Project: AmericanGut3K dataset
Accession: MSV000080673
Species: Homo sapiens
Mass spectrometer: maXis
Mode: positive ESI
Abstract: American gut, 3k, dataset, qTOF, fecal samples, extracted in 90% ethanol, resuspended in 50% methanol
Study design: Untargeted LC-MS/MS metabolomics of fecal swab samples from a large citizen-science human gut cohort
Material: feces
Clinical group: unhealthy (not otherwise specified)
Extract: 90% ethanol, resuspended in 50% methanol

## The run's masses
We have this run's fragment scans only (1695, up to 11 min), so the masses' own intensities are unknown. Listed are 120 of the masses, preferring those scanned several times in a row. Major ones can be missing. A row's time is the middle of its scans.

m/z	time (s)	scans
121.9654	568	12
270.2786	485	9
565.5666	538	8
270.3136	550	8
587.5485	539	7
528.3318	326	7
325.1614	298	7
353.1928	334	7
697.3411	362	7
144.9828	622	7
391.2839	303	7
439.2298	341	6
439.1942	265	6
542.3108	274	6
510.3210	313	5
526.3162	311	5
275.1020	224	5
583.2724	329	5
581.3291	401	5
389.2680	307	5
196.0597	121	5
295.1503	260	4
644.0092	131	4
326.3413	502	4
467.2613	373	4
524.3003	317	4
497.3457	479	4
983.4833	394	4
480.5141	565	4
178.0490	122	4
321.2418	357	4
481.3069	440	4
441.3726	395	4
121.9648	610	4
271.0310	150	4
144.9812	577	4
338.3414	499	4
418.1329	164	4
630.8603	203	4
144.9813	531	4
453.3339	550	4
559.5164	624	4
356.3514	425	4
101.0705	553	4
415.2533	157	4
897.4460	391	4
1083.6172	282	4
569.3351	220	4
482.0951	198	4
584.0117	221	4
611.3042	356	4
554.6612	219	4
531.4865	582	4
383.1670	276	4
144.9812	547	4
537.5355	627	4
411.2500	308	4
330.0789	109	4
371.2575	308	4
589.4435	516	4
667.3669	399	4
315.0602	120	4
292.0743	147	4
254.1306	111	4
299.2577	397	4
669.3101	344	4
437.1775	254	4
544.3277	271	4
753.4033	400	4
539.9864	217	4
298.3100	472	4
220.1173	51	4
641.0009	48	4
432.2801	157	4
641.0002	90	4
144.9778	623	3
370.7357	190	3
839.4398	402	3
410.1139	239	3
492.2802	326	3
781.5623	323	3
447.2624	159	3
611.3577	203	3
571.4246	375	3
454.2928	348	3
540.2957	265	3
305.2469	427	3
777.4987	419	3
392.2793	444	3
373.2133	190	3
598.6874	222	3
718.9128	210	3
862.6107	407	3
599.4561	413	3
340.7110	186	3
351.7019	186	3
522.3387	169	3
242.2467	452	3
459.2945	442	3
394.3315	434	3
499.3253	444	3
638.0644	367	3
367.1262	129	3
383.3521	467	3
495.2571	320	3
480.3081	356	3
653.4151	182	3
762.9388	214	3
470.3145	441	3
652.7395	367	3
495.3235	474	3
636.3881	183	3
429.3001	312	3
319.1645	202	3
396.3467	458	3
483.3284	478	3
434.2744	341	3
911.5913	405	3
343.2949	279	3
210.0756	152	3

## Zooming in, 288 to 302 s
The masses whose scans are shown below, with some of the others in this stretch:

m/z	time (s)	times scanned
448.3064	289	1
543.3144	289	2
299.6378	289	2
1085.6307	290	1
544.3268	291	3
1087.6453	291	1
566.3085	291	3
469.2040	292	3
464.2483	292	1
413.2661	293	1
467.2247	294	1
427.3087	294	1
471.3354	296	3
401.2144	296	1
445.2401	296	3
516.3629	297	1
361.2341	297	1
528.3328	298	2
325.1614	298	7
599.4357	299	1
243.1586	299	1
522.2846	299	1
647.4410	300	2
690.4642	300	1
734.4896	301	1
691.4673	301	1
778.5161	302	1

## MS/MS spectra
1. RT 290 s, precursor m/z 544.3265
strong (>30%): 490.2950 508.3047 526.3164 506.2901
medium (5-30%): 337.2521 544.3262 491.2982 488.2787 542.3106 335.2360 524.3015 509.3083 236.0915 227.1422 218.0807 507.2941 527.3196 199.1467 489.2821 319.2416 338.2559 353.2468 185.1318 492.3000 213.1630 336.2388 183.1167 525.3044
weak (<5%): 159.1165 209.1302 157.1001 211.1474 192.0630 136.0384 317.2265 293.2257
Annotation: Ion formula C31H46NO7+; adduct and structure open. Estimated probability 0.99.
Peak assignments: 544.3262 = precursor | 526.3164 = C31H44NO6+ (H2O lost) | 508.3047 = C31H42NO5+ (2 H2O lost) | 490.2950 = C31H40NO4+ (3 H2O lost) | 353.2468 = C24H33O2+ | 337.2521 = C24H33O+ | 335.2360 = C24H31O+ | 319.2416 = C24H31+ | 317.2265 = C24H29+ | 293.2257 = C22H29+ | 236.0915 = C12H14NO4+ | 227.1422 = C16H19O+ | 218.0807 = C12H12NO3+ | 213.1630 = C16H21+ | 211.1474 = C16H19+ | 199.1467 = C15H19+ | 185.1318 = C14H17+ | 183.1167 = C14H15+ | 159.1165 = C12H15+ | 157.1001 = C12H13+ | 136.0384 = C7H6NO2+

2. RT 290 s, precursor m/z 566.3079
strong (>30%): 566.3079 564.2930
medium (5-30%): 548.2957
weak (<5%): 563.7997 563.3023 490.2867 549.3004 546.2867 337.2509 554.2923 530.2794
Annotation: Ion formula C31H45NNaO7+; adduct and structure open. This ion alone may not settle the call.

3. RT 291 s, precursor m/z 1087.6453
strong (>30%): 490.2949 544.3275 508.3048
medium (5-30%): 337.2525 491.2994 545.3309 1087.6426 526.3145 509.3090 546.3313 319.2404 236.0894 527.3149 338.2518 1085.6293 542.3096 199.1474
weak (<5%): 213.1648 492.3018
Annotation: Ion formula C62H91N2O14+; adduct and structure open. Estimated probability 0.92.
Peak assignments: 1087.6426 = precursor | 508.3048 = C31H42NO5+ | 490.2949 = C31H40NO4+ | 338.2518 = C16H36NO6+ | 337.2525 = C24H33O+ | 319.2404 = C24H31+ | 199.1474 = C15H19+

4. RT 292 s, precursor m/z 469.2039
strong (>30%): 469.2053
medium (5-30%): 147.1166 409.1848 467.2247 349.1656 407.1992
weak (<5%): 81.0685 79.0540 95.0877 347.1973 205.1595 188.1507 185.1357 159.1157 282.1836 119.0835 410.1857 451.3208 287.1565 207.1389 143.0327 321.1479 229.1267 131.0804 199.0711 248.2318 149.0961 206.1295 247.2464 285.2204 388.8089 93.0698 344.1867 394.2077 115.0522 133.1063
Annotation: Ion formula probably C21H34NaO10+. A better scan would help confirm this.

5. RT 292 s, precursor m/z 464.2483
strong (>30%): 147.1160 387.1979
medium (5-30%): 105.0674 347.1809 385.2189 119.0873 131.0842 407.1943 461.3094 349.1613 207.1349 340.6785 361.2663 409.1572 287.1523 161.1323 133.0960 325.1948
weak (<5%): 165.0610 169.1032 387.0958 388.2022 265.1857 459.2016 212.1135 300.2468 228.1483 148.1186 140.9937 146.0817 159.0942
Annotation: Ion formula probably C21H38NO10+. Estimated probability 0.60.
Peak assignments: 387.1979 = C19H31O8+ (C2H7NO2 lost) | 385.2189 = C20H33O7+ (CH5NO3 lost) | 349.1613 = C19H25O6+ | 161.1323 = C12H17+ | 147.1160 = C11H15+ | 131.0842 = C10H11+

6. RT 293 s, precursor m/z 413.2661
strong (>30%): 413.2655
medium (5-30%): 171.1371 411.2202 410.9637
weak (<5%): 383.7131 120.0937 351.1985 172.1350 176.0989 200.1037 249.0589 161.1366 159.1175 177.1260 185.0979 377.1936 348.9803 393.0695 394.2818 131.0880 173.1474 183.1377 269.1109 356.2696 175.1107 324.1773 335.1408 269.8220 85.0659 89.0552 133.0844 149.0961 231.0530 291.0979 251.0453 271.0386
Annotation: Ion formula probably C24H38NaO4+. A better scan would help confirm this.

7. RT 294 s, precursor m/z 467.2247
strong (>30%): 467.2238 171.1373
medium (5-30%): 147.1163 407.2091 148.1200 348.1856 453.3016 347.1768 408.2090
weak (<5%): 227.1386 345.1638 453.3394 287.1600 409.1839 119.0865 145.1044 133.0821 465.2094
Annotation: Ion formula probably C22H36NaO9+. A better scan would help confirm this. Estimated probability 0.70.
Peak assignments: 467.2238 = precursor | 287.1600 = C16H24NaO3+ | 227.1386 = C14H20NaO+ | 171.1373 = C10H19O2+ | 147.1163 = C11H15+

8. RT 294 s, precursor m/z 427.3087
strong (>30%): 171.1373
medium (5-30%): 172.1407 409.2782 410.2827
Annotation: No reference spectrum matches. Candidate ion formulas, none certain: C22H43N4O2S+ 0.28.

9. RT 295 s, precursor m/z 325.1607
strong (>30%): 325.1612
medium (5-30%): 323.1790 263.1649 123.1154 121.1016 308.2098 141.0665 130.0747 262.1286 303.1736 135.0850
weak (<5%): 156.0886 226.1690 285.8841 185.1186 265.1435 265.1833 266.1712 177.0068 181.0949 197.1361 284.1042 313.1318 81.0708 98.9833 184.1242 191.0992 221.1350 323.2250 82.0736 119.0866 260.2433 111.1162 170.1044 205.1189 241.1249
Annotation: Ion formula probably C15H26NaO6+. A better scan would help confirm this.

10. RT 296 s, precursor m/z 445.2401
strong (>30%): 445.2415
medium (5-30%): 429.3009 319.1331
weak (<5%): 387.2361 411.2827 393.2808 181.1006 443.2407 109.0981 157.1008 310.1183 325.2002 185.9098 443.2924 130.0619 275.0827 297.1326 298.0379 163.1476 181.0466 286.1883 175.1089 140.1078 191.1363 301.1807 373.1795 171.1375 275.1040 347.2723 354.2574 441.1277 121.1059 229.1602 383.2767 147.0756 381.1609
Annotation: Ion formula C20H38NaO9+; adduct and structure open. A better scan would help confirm this.

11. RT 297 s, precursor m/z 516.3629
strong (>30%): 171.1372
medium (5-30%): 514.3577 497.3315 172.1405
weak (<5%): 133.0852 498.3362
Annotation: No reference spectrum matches. Candidate ion formulas, none certain: C26H50N3O7+ 0.17.

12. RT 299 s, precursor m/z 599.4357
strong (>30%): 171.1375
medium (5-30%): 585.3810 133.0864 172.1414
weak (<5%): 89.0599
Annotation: Tentatively PPG (10), CC(O)COC(C)COC(C)COC(C)COC(C)COC(C)COC(C)COC(C)COC(C)COC(C)CO or a related isomer (C30H62O11, [M+H]+). A better scan would help confirm this. Estimated probability 0.69.
Chance of each structure for C30H62O11 [M+H]+: PPG (10), CC(O)COC(C)COC(C)COC(C)COC(C)COC(C)COC(C)COC(C)COC(C)COC(C)CO, p=0.46 | CC(O)COC(C)COC(C)COC(C)COC(C)COCC(C)OCC(C)OCC(C)OCC(C)OCC(C)O, p=0.16 | not listed, p=0.38
Peak assignments: 171.1375 = C10H19O2+ | 89.0599 = C4H9O2+

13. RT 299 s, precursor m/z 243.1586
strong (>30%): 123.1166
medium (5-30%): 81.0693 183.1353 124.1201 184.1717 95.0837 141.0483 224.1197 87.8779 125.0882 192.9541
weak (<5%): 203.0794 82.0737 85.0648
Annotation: Ion C13H23O4+, likely [M+H]+ of C13H22O4; structure open. A better scan would help confirm this. Estimated probability 0.88.
Peak assignments: 123.1166 = C9H15+ | 85.0648 = C5H9O+ | 81.0693 = C6H9+

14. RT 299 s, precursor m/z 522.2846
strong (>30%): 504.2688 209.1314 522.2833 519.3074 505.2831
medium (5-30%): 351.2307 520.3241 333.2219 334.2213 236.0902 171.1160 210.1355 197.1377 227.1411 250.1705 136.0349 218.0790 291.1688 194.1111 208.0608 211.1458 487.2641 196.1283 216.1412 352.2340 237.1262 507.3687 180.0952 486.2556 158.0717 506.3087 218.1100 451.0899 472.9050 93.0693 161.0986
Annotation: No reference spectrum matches. No confident formula. Fragments with one fitting formula: 171.1160 C13H15+, 93.0693 C7H9+.

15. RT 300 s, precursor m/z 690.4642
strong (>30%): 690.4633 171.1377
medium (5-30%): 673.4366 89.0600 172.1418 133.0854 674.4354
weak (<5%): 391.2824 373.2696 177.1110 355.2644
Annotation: Likely CCCCCCCC(=O)OCCOCCOCCOCCOCCOCCOCCOCCOCCOCCOCCOCCO (C32H64O14, [M+NH4]+). Estimated probability 0.77. Class: Fatty Acyls.
Chance of each structure for C32H64O14 [M+NH4]+: CCCCCCCC(=O)OCCOCCOCCOCCOCCOCCOCCOCCOCCOCCOCCOCCO, p=0.77 | not listed, p=0.23
Peak assignments: 690.4633 = precursor | 673.4366 = C32H65O14+ (NH3 lost) | 177.1110 = C8H17O4+ (*CCOCCOCCOCCO) | 171.1377 = C10H19O2+ (*CCOC(=O)CCCCCCC) | 133.0854 = C6H13O3+ (*CCOCCOCCO) | 89.0600 = C4H9O2+ (*CCOCCO)

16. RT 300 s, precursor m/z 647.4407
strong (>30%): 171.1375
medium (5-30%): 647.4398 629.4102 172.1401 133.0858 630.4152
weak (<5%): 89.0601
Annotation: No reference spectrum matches. No confident formula. Fragments with one fitting formula: 171.1375 C10H19O2+, 133.0858 C6H13O3+.

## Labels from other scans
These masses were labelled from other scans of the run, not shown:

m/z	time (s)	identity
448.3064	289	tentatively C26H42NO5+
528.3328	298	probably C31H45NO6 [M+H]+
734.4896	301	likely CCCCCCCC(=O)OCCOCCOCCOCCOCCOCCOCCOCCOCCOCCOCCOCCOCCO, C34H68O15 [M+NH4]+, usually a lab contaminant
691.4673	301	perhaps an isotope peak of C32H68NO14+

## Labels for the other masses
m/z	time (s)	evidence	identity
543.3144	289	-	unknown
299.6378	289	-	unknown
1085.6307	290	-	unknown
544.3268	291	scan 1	C31H46NO7+
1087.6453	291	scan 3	C62H91N2O14+
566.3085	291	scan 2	probably C31H45NNaO7+
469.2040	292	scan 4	tentatively C21H34NaO10+
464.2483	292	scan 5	tentatively C21H38NO10+
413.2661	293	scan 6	tentatively C24H38NaO4+
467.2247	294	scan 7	tentatively C22H36NaO9+
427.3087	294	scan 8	unknown
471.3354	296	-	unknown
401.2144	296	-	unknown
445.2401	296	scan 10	probably C20H38NaO9+
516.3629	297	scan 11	unknown
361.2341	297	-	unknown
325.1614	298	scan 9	tentatively C15H26NaO6+
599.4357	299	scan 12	tentatively PPG (10) or an isomer, C30H62O11 [M+H]+, usually a lab contaminant
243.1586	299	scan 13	probably C13H22O4 [M+H]+
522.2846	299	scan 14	unknown
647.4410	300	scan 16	unknown
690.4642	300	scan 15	likely CCCCCCCC(=O)OCCOCCOCCOCCOCCOCCOCCOCCOCCOCCOCCOCCO, C32H64O14 [M+NH4]+, usually a lab contaminant
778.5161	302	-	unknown